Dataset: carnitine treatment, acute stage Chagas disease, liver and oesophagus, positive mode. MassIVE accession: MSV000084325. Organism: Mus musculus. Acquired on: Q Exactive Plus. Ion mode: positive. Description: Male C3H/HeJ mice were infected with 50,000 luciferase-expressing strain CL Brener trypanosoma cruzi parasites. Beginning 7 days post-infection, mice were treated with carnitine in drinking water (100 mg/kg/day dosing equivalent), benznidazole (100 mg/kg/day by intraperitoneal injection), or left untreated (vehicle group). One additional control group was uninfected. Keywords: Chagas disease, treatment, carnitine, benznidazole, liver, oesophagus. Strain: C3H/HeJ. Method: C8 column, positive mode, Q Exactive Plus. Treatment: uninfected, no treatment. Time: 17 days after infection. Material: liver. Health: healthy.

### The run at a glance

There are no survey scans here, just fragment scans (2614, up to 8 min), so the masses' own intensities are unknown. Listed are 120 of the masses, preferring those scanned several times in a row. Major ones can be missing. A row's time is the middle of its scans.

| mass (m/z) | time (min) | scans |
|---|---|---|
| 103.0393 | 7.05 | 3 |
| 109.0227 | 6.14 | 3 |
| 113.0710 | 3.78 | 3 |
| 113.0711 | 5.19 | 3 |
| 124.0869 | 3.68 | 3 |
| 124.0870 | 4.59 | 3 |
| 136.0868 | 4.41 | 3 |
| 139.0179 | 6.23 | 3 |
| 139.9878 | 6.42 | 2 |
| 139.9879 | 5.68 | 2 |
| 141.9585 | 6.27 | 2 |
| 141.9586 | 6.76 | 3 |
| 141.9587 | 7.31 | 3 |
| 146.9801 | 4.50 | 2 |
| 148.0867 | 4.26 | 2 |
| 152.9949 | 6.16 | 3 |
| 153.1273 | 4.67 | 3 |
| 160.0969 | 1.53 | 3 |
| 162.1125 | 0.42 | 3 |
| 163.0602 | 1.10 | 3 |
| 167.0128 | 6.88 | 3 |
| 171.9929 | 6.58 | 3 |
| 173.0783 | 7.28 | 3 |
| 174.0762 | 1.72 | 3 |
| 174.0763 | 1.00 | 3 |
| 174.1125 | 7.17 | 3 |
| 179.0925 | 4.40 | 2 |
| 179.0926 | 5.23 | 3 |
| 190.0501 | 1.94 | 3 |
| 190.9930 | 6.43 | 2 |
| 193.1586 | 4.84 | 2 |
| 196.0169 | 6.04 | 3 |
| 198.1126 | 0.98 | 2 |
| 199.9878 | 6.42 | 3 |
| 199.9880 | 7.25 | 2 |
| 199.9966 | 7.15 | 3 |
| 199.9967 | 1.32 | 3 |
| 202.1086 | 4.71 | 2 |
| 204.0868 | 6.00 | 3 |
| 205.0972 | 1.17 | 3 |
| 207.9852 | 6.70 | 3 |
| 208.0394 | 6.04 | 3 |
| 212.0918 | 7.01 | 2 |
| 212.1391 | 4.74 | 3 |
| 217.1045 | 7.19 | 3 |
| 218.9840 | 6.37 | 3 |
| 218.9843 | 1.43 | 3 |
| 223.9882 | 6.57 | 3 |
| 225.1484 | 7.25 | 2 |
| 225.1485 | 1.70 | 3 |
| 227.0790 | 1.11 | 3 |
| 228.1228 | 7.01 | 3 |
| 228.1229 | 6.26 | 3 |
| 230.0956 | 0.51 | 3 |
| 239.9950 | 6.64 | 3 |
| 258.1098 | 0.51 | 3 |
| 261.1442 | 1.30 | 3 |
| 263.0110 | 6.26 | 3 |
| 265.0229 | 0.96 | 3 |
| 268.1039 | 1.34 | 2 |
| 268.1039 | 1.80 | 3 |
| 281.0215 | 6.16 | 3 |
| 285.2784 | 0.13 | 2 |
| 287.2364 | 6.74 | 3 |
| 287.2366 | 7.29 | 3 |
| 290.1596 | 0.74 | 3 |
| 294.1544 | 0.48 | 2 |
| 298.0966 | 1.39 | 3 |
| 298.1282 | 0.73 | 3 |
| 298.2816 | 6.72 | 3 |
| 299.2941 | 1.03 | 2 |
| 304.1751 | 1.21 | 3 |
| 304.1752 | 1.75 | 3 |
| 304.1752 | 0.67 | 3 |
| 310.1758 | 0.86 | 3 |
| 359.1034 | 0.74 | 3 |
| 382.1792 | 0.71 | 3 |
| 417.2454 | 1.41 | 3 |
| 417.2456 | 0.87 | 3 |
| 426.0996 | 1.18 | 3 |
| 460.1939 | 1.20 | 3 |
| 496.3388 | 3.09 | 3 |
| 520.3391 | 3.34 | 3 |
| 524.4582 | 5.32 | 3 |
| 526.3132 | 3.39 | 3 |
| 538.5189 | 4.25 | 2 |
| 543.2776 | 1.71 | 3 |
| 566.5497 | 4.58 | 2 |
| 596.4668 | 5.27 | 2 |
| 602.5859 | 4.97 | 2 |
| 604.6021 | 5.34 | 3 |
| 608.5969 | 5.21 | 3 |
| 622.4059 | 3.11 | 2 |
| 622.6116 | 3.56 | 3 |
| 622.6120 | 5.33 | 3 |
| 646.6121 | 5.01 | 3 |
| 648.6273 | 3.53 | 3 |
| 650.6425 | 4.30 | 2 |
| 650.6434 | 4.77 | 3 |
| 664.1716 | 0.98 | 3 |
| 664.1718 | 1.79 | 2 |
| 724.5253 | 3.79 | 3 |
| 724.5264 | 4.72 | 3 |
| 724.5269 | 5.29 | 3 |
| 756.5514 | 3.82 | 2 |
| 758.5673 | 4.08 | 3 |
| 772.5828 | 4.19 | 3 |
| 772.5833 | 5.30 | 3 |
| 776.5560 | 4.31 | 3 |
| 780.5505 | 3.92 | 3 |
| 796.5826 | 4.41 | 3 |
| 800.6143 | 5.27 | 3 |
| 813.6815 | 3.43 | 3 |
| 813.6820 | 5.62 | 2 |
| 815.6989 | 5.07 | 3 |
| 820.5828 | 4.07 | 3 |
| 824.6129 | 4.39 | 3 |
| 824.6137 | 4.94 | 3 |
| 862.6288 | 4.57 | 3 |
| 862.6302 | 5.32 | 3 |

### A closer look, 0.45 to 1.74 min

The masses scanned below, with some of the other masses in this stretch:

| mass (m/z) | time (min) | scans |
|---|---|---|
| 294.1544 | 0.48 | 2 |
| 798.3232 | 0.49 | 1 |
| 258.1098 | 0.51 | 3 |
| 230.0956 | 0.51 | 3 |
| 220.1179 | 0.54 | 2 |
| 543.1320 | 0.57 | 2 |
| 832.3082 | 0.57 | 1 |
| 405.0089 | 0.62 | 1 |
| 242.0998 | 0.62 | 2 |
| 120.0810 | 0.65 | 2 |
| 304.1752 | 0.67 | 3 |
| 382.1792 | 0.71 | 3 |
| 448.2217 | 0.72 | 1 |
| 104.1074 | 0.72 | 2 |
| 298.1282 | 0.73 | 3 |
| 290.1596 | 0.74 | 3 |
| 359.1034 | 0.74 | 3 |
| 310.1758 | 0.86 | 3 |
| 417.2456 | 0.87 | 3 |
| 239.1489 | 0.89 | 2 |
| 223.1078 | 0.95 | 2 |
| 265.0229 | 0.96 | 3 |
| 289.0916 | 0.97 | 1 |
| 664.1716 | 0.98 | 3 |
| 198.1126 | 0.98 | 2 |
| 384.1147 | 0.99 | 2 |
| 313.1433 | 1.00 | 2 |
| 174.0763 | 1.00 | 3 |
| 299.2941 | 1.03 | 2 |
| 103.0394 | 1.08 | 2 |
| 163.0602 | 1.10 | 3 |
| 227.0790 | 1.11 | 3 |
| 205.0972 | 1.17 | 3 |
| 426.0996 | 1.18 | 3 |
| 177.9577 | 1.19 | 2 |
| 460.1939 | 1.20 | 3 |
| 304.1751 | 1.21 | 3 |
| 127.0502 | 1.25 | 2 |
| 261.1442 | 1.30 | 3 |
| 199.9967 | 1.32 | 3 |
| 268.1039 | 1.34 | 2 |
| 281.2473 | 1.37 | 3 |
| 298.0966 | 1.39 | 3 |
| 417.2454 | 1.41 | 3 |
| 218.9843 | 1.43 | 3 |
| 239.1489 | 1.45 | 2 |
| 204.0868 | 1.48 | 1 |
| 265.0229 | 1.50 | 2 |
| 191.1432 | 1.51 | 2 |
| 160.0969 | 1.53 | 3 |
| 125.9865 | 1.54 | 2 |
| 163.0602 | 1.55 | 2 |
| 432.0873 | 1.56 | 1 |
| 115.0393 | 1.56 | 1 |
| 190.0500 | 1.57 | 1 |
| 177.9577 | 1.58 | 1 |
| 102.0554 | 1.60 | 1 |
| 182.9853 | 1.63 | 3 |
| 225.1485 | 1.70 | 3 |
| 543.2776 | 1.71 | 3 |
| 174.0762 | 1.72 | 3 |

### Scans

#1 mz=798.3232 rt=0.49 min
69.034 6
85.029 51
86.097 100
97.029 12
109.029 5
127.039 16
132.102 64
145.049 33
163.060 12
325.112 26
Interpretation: Best ion formula, uncertain: C30H56NO23+. Confidence 0.72.
Peak assignments: 69.034 = C4H5O+ | 85.029 = C4H5O2+ | 86.097 = C5H12N+ | 97.029 = C5H5O2+ | 109.029 = C6H5O2+ | 127.039 = C6H7O3+ | 132.102 = C6H14NO2+ | 145.049 = C6H9O4+ | 163.060 = C6H11O5+ | 325.112 = C12H21O10+

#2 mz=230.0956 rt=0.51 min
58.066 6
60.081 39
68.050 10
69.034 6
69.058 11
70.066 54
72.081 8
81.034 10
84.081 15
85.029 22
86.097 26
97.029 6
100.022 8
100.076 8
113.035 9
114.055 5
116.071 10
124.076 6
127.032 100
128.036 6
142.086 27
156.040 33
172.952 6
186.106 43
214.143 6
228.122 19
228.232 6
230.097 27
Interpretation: Composition C9H16N3O2S+; not identified further. Confidence 0.97.
Peak assignments: 58.066 = C3H8N+ loss of C6H8N2O2S | 60.081 = C3H10N+ loss of C6H6N2O2S | 68.050 = C4H6N+ loss of C5H10N2O2S | 69.034 = C4H5O+ loss of C5H11N3OS | 70.066 = C4H8N+ loss of C5H8N2O2S | 72.081 = C4H10N+ loss of C5H6N2O2S | 81.034 = C5H5O+ loss of C4H11N3OS | 84.081 = C5H10N+ loss of C4H6N2O2S | 85.029 = C4H5O2+ loss of C5H11N3S | 86.097 = C5H12N+ loss of C4H4N2O2S | 97.029 = C5H5O2+ loss of C4H11N3S | 100.022 = C4H6NS+ loss of C5H10N2O2 | 100.076 = C5H10NO+ loss of C4H6N2OS | 113.035 = C4H5N2O2+ loss of C5H11NS | 114.055 = C5H8NO2+ loss of C4H8N2S | 116.071 = C5H10NO2+ loss of C4H6N2S | 124.076 = C7H10NO+ loss of C2H6N2OS | 127.032 = C5H7N2S+ loss of C4H9NO2 | 142.086 = C7H12NO2+ loss of C2H4N2S | 186.106 = C8H16N3S+ loss of CO2 | 230.097 = C9H16N3O2S+ precursor

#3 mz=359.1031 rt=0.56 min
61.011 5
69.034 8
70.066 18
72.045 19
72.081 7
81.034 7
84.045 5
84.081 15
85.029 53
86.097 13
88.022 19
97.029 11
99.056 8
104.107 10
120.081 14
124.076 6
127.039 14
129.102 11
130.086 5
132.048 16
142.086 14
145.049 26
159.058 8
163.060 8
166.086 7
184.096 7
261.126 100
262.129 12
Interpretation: [M+H]+ of C11H23N2O7PS; best candidate, uncertain: Phosphopantetheine, CC(C)(COP(=O)(O)O)C(O)C(=O)NCCC(=O)NCCS. Confidence 0.66.
Possible structures for C11H23N2O7PS [M+H]+ (probability): Phosphopantetheine, CC(C)(COP(=O)(O)O)C(O)C(=O)NCCC(=O)NCCS (0.66) | 4'-Phosphopantetheine, CC(C)(COO[PH](=O)O)C(O)C(=O)NCCC(=O)NCCS (0.05) | none of these (0.29)
Peak assignments: 61.011 = C2H5S+ | 69.034 = C4H5O+ | 70.066 = C4H8N+ | 72.045 = C3H6NO+ | 72.081 = C4H10N+ | 81.034 = C5H5O+ | 84.045 = C4H6NO+ | 84.081 = C5H10N+ | 85.029 = C4H5O2+ | 86.097 = C5H12N+ | 88.022 = C3H6NS+ | 97.029 = C5H5O2+ | 99.056 = C4H7N2O+ | 104.107 = C5H14NO+ | 120.081 = C8H10N+ | 124.076 = C7H10NO+ | 127.039 = C6H7O3+ | 129.102 = C6H13N2O+ | 130.086 = C6H12NO2+ | 132.048 = C5H10NOS+ | 142.086 = C7H12NO2+ | 145.049 = C6H9O4+ | 159.058 = C6H11N2OS+ | 166.086 = C9H12NO2+ | 184.096 = C9H14NO3+ | 261.126 = C11H21N2O3S+ loss of H3PO4

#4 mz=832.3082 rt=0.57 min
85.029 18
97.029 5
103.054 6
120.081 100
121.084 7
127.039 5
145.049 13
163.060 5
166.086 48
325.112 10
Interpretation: Best ion formula, uncertain: C33H54NO23+. Confidence 0.59.
Peak assignments: 85.029 = C4H5O2+ | 97.029 = C5H5O2+ | 103.054 = C8H7+ | 120.081 = C8H10N+ | 127.039 = C6H7O3+ | 145.049 = C6H9O4+ | 163.060 = C6H11O5+ | 166.086 = C9H12NO2+ | 325.112 = C12H21O10+

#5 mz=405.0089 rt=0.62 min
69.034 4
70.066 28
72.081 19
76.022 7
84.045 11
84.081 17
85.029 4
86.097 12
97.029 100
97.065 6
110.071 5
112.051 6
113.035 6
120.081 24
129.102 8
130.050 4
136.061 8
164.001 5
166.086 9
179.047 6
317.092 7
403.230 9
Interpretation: Likely Uridine 5'-diphosphate, O=c1ccn(C2OC(COP(=O)(O)OP(=O)(O)O)C(O)C2O)c(=O)[nH]1 (C9H14N2O12P2, [M+H]+). Confidence 0.72. Class: Pyrimidine nucleotides.
Possible structures for C9H14N2O12P2 [M+H]+ (probability): Uridine 5'-diphosphate, O=c1ccn(C2OC(COP(=O)(O)OP(=O)(O)O)C(O)C2O)c(=O)[nH]1 (0.72) | none of these (0.28)
Peak assignments: 69.034 = C4H5O+ | 70.066 = C4H8N+ | 72.081 = C4H10N+ | 84.045 = C4H6NO+ | 84.081 = C5H10N+ | 85.029 = C4H5O2+ | 86.097 = C5H12N+ | 97.029 = C5H5O2+ | 97.065 = C6H9O+ | 113.035 = C4H5N2O2+ (piece *n1ccc(=O)[nH]c1=O) | 120.081 = C8H10N+ | 129.102 = C6H13N2O+ | 130.050 = C5H8NO3+ | 136.061 = C4H10NO4+ | 166.086 = C9H12NO2+ | 179.047 = C6H12O4P+

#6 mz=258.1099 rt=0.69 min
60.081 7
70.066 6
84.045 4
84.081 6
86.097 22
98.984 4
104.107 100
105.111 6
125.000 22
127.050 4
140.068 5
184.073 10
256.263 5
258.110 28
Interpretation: Ion C10H21KNO4+; neutral C10H21NO4, RDBE 1; structure open.
Peak assignments: 60.081 = C3H10N+ loss of C7H11KO4 | 70.066 = C4H8N+ loss of C6H13KO4 | 84.045 = C4H6NO+ | 84.081 = C5H10N+ loss of C5H11KO4 | 86.097 = C5H12N+ loss of C5H9KO4 | 98.984 = C2H4KO2+ loss of C8H17NO2 | 104.107 = C5H14NO+ loss of C5H7KO3 | 125.000 = C4H6KO2+ loss of C6H15NO2 | 258.110 = C10H21KNO4+ precursor

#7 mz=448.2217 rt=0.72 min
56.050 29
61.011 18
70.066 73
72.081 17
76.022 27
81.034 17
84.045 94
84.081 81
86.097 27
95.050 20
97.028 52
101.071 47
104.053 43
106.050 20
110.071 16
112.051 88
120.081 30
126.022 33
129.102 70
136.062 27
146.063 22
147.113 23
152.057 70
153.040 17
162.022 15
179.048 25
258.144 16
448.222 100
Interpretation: C18H34N5O6S+; most likely C18H33N5O6S as [M+H]+. No structure assigned. Confidence 0.88. Class: Polypeptides.
Possible structures for C18H33N5O6S [M+H]+ (probability): CSCCC(NC(C)=O)C(=O)NC(CCC(N)=O)C(=O)NC(CCCCN)C(=O)O (in silico) (0.19) | none of these (0.81)
Peak assignments: 56.050 = C3H6N+ | 61.011 = C2H5S+ | 70.066 = C4H8N+ | 72.081 = C4H10N+ | 76.022 = C2H6NS+ | 81.034 = C5H5O+ | 84.045 = C4H6NO+ | 84.081 = C5H10N+ | 86.097 = C5H12N+ | 95.050 = C6H7O+ | 97.028 = C5H5O2+ | 101.071 = C4H9N2O+ | 104.053 = C4H10NS+ | 106.050 = C3H8NO3+ | 110.071 = C5H8N3+ | 112.051 = C4H6N3O+ | 120.081 = C8H10N+ | 126.022 = C2H8NO3S+ | 129.102 = C6H13N2O+ | 146.063 = C6H12NOS+ | 147.113 = C6H15N2O2+ | 162.022 = C5H8NO3S+ | 448.222 = C18H34N5O6S+ precursor

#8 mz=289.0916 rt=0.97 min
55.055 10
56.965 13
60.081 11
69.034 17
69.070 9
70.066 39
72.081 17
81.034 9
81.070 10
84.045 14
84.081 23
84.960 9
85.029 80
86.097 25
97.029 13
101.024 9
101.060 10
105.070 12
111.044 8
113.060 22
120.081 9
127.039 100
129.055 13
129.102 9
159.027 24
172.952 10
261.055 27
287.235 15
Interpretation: Losses from the precursor: C6H10O5 to 127.039, C6H8O6 to 113.060. Low-mass fragments fit 120.081 C8H10N+, 111.044 C6H7O2+, 101.024 C4H5O3+, 97.029 C5H5O2+, 86.097 C5H12N+, 85.029 C4H5O2+, 84.081 C5H10N+, 84.045 C4H6NO+, 81.070 C6H9+, 81.034 C5H5O+, 72.081 C4H10N+, 70.066 C4H8N+, 69.070 C5H9+, 69.034 C4H5O+, 60.081 C3H10N+, 55.055 C4H7+. Possible markers: 86.097 (leucine or isoleucine immonium), 85.029 (the acylcarnitine marker), 84.081 (lysine or pipecolate immonium). No confident formula. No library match.

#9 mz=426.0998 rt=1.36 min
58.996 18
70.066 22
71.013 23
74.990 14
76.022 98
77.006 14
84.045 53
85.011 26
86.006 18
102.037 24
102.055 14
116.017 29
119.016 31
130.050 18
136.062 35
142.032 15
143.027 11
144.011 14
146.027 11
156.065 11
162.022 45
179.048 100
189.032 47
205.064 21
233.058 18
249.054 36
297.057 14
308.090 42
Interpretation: C14H24N3O8S2+; most likely C14H23N3O8S2 as [M+H]+. No structure assigned. Confidence 0.91.
Possible structures for C14H23N3O8S2 [M+H]+ (probability): CSC(CC(=O)O)SCC(NC(=O)CCC(N)C(=O)O)C(=O)NCC(=O)O (in silico) (0.22) | none of these (0.78)
Peak assignments: 58.996 = C2H3S+ | 70.066 = C4H8N+ | 71.013 = C3H3O2+ | 74.990 = C2H3OS+ | 76.022 = C2H6NS+ | 77.006 = C2H5OS+ | 84.045 = C4H6NO+ | 85.011 = C4H5S+ | 86.006 = C3H4NS+ | 102.037 = C4H8NS+ | 102.055 = C4H8NO2+ | 116.017 = C4H6NOS+ | 119.016 = C4H7O2S+ | 130.050 = C5H8NO3+ | 136.062 = C4H10NO4+ | 142.032 = C6H8NOS+ | 143.027 = C5H7N2OS+ | 144.011 = C5H6NO2S+ | 146.027 = C5H8NO2S+ | 156.065 = C7H10NO3+ | 162.022 = C5H8NO3S+ | 179.048 = C5H11N2O3S+ | 205.064 = C7H13N2O3S+ | 233.058 = C8H13N2O4S+ loss of C6H11NO4S | 249.054 = C8H13N2O5S+ loss of C6H11NO3S | 297.057 = C9H17N2O5S2+ loss of C5H7NO3 | 308.090 = C10H18N3O6S+ loss of C4H6O2S

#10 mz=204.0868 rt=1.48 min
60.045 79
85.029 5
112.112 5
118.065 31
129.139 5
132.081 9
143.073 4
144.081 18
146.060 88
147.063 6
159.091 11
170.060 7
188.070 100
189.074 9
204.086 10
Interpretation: Composition C8H14NO5+; not identified further. This scan alone may not settle the call. Some main peaks are unassigned, so the spectrum may be mixed.

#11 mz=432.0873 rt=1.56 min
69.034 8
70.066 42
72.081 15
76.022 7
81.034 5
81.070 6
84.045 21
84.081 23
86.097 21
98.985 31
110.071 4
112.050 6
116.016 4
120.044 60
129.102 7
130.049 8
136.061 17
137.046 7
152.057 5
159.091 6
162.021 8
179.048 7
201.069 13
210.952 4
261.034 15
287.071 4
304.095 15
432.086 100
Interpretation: C14H23N3NaO7S2+; most likely C14H23N3O7S2 as [M+Na]+. No structure assigned. This ion alone may not settle the call. Confidence 0.75.
Peak assignments: 69.034 = C4H5O+ | 70.066 = C4H8N+ | 72.081 = C4H10N+ | 76.022 = C2H6NS+ | 81.034 = C5H5O+ | 81.070 = C6H9+ | 84.045 = C4H6NO+ | 84.081 = C5H10N+ | 86.097 = C5H12N+ | 110.071 = C5H8N3+ | 112.050 = C4H6N3O+ | 116.016 = C4H6NOS+ | 120.044 = C7H6NO+ | 129.102 = C6H13N2O+ | 130.049 = C5H8NO3+ | 136.061 = C4H10NO4+ | 137.046 = C5H13S2+ | 152.057 = C5H14NS2+ | 159.091 = C10H11N2+ | 201.069 = C8H13N2O2S+ | 287.071 = C11H15N2O5S+ loss of C3H8NNaO2S | 432.086 = C14H23N3NaO7S2+ precursor

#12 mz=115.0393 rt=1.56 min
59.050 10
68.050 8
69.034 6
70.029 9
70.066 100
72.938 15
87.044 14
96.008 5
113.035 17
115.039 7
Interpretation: Losses from the precursor: CO to 87.044. Low-mass fragments fit 87.044 C4H7O2+, 70.029 C3H4NO+, 69.034 C4H5O+, 59.050 C3H7O+. No confident formula. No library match.

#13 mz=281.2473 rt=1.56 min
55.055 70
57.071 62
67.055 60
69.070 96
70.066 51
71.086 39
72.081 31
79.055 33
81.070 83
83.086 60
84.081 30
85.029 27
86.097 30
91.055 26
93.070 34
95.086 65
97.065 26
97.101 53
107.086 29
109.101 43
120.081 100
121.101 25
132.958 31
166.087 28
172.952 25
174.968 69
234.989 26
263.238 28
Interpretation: Losses from the precursor: H2O to 263.238. Low-mass fragments fit 121.101 C9H13+, 109.101 C8H13+, 107.086 C8H11+, 97.101 C7H13+, 97.065 C6H9O+, 95.086 C7H11+, 93.070 C7H9+, 85.029 C4H5O2+, 83.086 C6H11+, 81.070 C6H9+, 79.055 C6H7+, 72.081 C4H10N+, 71.086 C5H11+, 70.066 C4H8N+, 69.070 C5H9+, 67.055 C5H7+, 57.071 C4H9+, 55.055 C4H7+. Possible markers: 70.066 (proline immonium). No confident formula. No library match.

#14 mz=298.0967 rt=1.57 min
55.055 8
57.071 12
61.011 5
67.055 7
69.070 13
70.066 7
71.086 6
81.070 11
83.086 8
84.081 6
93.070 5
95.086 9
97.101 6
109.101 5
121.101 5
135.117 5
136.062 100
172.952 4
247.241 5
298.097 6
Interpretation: Likely 5'-methylthioadenosine, CSCC1OC(n2cnc3c(N)ncnc32)C(O)C1O (C11H15N5O3S, [M+H]+). Confidence 0.81.
Possible structures for C11H15N5O3S [M+H]+ (probability): 5'-methylthioadenosine, CSCC1OC(n2cnc3c(N)ncnc32)C(O)C1O (0.81) | none of these (0.19)
Peak assignments: 55.055 = C4H7+ | 57.071 = C4H9+ | 61.011 = C2H5S+ | 67.055 = C5H7+ | 69.070 = C5H9+ | 70.066 = C4H8N+ | 71.086 = C5H11+ | 81.070 = C6H9+ | 83.086 = C6H11+ | 84.081 = C5H10N+ | 93.070 = C7H9+ | 95.086 = C7H11+ | 97.101 = C7H13+ | 109.101 = C8H13+ loss of C3H3N5O3S | 136.062 = C5H6N5+ protonated adenine | 298.097 = C11H16N5O3S+ precursor

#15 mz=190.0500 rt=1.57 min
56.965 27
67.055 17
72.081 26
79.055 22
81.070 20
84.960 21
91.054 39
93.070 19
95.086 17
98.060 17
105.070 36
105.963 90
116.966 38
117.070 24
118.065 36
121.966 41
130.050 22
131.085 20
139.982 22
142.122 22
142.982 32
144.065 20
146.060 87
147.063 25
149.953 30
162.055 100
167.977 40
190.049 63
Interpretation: Composition C10H8NO3+; not identified further. This ion alone may not settle the call. Some main peaks are unassigned, so the spectrum may be mixed.

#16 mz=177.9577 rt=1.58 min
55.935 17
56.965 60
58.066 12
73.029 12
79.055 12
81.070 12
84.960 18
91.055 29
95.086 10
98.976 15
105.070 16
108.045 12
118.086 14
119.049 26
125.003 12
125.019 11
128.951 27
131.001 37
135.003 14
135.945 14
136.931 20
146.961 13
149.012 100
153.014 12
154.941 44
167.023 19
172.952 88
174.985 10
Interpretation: Reads as metal adduct ion. Confidence 0.64.

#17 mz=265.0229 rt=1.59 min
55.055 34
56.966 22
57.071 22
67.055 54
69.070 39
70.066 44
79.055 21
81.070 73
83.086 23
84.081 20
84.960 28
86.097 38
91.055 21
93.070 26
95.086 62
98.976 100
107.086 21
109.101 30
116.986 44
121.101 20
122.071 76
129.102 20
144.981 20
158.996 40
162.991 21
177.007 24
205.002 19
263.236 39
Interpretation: Losses from the precursor: C2H4O2 to 205.002, C6H12O6 to 84.960. Low-mass fragments fit 84.081 C5H10N+, 70.066 C4H8N+, 57.071 C4H9+, 55.055 C4H7+. Possible markers: 84.081 (lysine or pipecolate immonium), 70.066 (proline immonium). No confident formula. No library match.

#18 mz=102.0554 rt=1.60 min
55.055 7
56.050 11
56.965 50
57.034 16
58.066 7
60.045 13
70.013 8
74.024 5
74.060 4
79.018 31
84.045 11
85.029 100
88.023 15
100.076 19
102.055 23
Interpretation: C4H8NO2+; most likely C4H7NO2 as [M+H]+. No structure assigned. Confidence 0.72.
Possible structures for C4H7NO2 [M+H]+ (probability): Acetoacetamide, CC(=O)CC(N)=O (0.24) | none of these (0.76)
Peak assignments: 56.050 = C3H6N+ loss of CH2O2 | 57.034 = C3H5O+ loss of CH3NO | 58.066 = C3H8N+ loss of CO2 | 60.045 = C2H6NO+ loss of C2H2O | 74.024 = C2H4NO2+ loss of C2H4 | 74.060 = C3H8NO+ loss of CO | 84.045 = C4H6NO+ loss of H2O | 85.029 = C4H5O2+ loss of NH3 | 102.055 = C4H8NO2+ precursor

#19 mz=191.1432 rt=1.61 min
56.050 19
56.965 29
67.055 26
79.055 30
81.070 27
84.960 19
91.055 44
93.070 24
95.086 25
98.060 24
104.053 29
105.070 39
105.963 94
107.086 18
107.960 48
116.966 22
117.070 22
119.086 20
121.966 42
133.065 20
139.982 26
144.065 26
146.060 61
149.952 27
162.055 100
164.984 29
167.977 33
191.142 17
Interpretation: Low-mass fragments fit 119.086 C9H11+, 117.070 C9H9+, 107.086 C8H11+, 105.070 C8H9+, 95.086 C7H11+, 93.070 C7H9+, 91.055 C7H7+, 81.070 C6H9+, 79.055 C6H7+, 67.055 C5H7+. Possible markers: 91.055 (benzyl or tropylium). No confident formula. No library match.

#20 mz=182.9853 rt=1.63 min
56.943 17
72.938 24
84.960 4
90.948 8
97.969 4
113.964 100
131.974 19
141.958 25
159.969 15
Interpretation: Reads as inorganic or metal-containing ion. Confidence 0.80.

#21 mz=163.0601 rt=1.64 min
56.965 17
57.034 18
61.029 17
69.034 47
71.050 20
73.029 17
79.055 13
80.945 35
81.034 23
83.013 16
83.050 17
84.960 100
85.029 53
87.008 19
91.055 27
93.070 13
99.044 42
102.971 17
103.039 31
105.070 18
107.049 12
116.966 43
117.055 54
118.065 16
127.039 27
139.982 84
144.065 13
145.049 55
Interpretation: Losses from the precursor: H2O to 145.049, CH2O2 to 117.055, C2H4O2 to 103.039, CH2O2 + H2O to 99.044. Low-mass fragments fit 117.055 C5H9O3+, 103.039 C4H7O3+, 93.070 C7H9+, 87.008 C3H3O3+, 85.029 C4H5O2+, 83.050 C5H7O+, 73.029 C3H5O2+, 71.050 C4H7O+, 69.034 C4H5O+, 61.029 C2H5O2+, 57.034 C3H5O+. No confident formula. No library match.

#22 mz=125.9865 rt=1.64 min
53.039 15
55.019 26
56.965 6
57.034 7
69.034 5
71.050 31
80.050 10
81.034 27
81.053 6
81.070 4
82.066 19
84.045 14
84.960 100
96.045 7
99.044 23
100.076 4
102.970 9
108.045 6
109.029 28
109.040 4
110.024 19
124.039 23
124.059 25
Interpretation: No confident formula. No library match.

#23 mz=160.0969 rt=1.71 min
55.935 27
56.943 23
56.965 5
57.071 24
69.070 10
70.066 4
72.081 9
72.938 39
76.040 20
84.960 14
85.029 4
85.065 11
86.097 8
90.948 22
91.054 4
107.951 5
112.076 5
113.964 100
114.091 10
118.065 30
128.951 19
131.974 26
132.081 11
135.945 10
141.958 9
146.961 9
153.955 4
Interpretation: C7H14NO3+; most likely C7H13NO3 as [M+H]+. No structure assigned. Some main peaks are unassigned, so the spectrum may be mixed.

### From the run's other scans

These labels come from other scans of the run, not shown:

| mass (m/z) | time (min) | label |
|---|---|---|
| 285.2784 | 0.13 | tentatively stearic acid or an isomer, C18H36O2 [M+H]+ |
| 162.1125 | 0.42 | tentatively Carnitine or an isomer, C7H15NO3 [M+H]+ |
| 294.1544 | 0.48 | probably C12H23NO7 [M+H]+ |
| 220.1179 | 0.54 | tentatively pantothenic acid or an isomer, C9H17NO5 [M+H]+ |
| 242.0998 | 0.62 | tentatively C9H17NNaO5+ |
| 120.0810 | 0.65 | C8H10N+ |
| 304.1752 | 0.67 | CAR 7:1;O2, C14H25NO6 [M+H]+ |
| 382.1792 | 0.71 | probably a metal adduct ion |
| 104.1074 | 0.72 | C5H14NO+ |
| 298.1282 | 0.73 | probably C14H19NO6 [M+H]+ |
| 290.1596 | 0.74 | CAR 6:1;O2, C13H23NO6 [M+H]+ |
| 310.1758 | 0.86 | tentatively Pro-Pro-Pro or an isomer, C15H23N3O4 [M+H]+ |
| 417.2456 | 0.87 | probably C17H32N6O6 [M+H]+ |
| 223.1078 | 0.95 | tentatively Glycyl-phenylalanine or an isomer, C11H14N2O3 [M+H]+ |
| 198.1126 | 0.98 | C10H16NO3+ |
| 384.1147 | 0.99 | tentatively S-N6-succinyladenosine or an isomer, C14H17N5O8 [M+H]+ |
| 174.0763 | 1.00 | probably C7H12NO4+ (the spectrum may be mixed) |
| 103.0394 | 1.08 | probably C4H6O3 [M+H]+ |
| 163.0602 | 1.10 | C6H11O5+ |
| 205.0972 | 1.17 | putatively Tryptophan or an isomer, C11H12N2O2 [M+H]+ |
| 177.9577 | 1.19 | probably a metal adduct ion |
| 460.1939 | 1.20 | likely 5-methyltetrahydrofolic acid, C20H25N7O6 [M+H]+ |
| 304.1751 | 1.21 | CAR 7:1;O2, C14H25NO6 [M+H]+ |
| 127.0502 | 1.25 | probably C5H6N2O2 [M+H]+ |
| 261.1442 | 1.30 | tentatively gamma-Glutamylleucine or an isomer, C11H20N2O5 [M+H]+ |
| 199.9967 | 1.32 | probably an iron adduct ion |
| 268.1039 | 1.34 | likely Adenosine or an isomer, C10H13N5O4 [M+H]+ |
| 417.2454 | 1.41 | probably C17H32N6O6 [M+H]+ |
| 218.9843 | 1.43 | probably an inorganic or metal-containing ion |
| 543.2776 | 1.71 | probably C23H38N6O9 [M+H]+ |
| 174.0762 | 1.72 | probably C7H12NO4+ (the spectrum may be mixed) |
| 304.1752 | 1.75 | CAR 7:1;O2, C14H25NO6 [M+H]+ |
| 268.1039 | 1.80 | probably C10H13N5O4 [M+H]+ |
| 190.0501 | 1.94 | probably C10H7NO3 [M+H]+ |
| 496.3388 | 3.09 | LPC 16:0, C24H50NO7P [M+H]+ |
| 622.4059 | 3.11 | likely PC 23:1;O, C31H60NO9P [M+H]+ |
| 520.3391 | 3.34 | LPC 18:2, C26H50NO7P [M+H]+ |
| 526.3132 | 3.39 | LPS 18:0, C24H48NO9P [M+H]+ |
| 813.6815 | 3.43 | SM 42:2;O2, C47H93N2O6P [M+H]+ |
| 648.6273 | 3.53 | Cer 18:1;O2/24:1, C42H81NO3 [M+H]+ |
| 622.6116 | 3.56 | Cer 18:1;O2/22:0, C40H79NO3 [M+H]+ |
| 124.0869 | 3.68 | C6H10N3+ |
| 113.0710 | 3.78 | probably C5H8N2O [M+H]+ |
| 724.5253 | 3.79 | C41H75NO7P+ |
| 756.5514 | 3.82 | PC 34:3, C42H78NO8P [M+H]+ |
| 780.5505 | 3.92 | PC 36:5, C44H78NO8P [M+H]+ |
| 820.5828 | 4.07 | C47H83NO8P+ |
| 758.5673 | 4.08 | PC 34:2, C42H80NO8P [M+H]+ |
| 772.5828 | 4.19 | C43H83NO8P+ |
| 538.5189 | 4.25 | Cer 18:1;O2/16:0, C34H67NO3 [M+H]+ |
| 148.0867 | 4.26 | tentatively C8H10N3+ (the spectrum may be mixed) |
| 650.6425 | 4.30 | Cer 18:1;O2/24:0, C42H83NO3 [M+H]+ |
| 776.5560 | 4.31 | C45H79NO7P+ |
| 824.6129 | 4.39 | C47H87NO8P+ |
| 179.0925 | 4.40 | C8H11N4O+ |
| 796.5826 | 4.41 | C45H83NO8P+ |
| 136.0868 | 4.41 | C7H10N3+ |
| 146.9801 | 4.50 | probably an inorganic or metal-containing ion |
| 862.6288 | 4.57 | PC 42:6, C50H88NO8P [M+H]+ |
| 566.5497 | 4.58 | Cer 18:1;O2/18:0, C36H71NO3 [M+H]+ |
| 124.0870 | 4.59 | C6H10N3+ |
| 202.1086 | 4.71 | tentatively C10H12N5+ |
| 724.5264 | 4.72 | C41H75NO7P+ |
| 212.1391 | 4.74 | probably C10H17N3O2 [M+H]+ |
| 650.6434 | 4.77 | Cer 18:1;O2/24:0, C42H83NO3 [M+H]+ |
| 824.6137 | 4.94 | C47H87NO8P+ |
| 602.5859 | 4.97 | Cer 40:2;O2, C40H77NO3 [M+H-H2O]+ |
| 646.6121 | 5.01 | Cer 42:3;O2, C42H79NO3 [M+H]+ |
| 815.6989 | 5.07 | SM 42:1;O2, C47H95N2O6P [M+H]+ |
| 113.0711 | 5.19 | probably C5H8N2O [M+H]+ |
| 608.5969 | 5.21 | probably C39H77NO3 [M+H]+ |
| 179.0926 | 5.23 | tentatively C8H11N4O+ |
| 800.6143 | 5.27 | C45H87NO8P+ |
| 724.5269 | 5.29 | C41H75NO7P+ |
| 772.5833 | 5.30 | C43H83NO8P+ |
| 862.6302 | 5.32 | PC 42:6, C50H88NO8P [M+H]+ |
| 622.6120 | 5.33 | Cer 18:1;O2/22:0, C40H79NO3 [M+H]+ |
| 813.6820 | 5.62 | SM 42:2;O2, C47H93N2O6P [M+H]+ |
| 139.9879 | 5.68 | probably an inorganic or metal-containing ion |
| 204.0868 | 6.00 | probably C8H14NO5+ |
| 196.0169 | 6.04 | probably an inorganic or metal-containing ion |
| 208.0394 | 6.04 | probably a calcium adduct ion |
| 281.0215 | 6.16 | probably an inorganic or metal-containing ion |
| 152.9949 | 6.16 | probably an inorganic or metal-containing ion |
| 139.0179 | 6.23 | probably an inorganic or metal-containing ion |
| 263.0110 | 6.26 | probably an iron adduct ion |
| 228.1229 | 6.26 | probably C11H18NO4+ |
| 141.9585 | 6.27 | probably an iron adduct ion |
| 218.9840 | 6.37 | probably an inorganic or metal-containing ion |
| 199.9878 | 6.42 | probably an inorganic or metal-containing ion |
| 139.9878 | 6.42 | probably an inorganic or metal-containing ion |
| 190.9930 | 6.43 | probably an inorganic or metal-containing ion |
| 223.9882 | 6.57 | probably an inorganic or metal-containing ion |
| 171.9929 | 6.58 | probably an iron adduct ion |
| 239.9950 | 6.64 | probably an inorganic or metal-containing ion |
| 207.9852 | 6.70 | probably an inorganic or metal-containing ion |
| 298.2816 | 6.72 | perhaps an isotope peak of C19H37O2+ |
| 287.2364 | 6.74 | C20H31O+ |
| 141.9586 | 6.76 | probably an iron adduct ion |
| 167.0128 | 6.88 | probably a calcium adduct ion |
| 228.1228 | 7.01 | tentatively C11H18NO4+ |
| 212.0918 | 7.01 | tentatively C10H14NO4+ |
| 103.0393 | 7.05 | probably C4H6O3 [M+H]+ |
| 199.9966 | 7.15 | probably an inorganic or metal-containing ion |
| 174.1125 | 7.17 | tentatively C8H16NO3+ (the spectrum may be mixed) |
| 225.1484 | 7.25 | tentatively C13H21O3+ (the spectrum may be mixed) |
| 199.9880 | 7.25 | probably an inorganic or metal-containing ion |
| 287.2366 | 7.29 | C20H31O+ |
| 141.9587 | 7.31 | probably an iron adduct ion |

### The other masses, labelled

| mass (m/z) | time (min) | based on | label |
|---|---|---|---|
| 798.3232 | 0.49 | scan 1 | tentatively C30H56NO23+ |
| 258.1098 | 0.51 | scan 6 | C10H21KNO4+ |
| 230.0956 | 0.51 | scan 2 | C9H16N3O2S+ |
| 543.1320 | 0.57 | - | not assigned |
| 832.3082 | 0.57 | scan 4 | tentatively C33H54NO23+ |
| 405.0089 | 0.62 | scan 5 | likely Uridine 5'-diphosphate, C9H14N2O12P2 [M+H]+ |
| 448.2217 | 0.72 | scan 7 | probably C18H33N5O6S [M+H]+ |
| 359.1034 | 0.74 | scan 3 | tentatively Phosphopantetheine, C11H23N2O7PS [M+H]+ |
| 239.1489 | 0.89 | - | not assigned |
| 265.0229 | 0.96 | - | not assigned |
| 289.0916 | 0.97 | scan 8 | not assigned |
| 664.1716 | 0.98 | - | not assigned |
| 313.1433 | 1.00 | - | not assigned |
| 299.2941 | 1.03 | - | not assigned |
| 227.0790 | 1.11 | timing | probably [M+Na]+ of the molecule that gives 205.0972 (putatively Tryptophan or an isomer) |
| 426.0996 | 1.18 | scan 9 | probably C14H23N3O8S2 [M+H]+ |
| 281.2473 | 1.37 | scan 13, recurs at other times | not assigned (perhaps background, or a peak's tail) |
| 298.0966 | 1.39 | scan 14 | likely 5'-methylthioadenosine, C11H15N5O3S [M+H]+ |
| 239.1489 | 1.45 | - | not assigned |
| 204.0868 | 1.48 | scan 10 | probably C8H14NO5+ (the spectrum may be mixed) |
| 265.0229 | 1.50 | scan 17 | not assigned |
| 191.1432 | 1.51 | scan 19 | not assigned |
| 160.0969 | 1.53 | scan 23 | probably C7H13NO3 [M+H]+ (the spectrum may be mixed) |
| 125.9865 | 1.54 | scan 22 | not assigned |
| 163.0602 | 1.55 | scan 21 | not assigned |
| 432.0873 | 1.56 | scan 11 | probably C14H23N3O7S2 [M+Na]+ |
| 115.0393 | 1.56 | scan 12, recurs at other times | not assigned (perhaps background, or a peak's tail) |
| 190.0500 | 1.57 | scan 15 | probably C10H8NO3+ (the spectrum may be mixed) |
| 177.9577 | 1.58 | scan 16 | probably a metal adduct ion |
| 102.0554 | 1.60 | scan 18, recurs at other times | probably C4H7NO2 [M+H]+ (perhaps background, or a peak's tail) |
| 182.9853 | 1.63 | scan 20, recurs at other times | probably an inorganic or metal-containing ion (perhaps background, or a peak's tail) |
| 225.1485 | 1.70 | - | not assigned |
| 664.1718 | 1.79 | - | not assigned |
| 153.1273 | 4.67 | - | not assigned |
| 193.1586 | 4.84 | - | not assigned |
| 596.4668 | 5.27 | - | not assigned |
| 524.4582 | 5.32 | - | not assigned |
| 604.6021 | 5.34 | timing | probably [M+H-H2O]+ of the molecule that gives 622.6120 (Cer 18:1;O2/22:0) |
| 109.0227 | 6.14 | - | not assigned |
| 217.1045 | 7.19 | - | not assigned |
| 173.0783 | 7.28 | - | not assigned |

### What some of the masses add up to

- At 1.17 min, 2 masses probably come from one molecule, putatively Tryptophan or an isomer (C11H12N2O2): 205.0972 [M+H]+ and 227.0790 [M+Na]+.
- At 5.33 min, 2 masses probably come from one molecule, Cer 18:1;O2/22:0 (C40H79NO3): 622.6120 [M+H]+ and 604.6021 [M+H-H2O]+.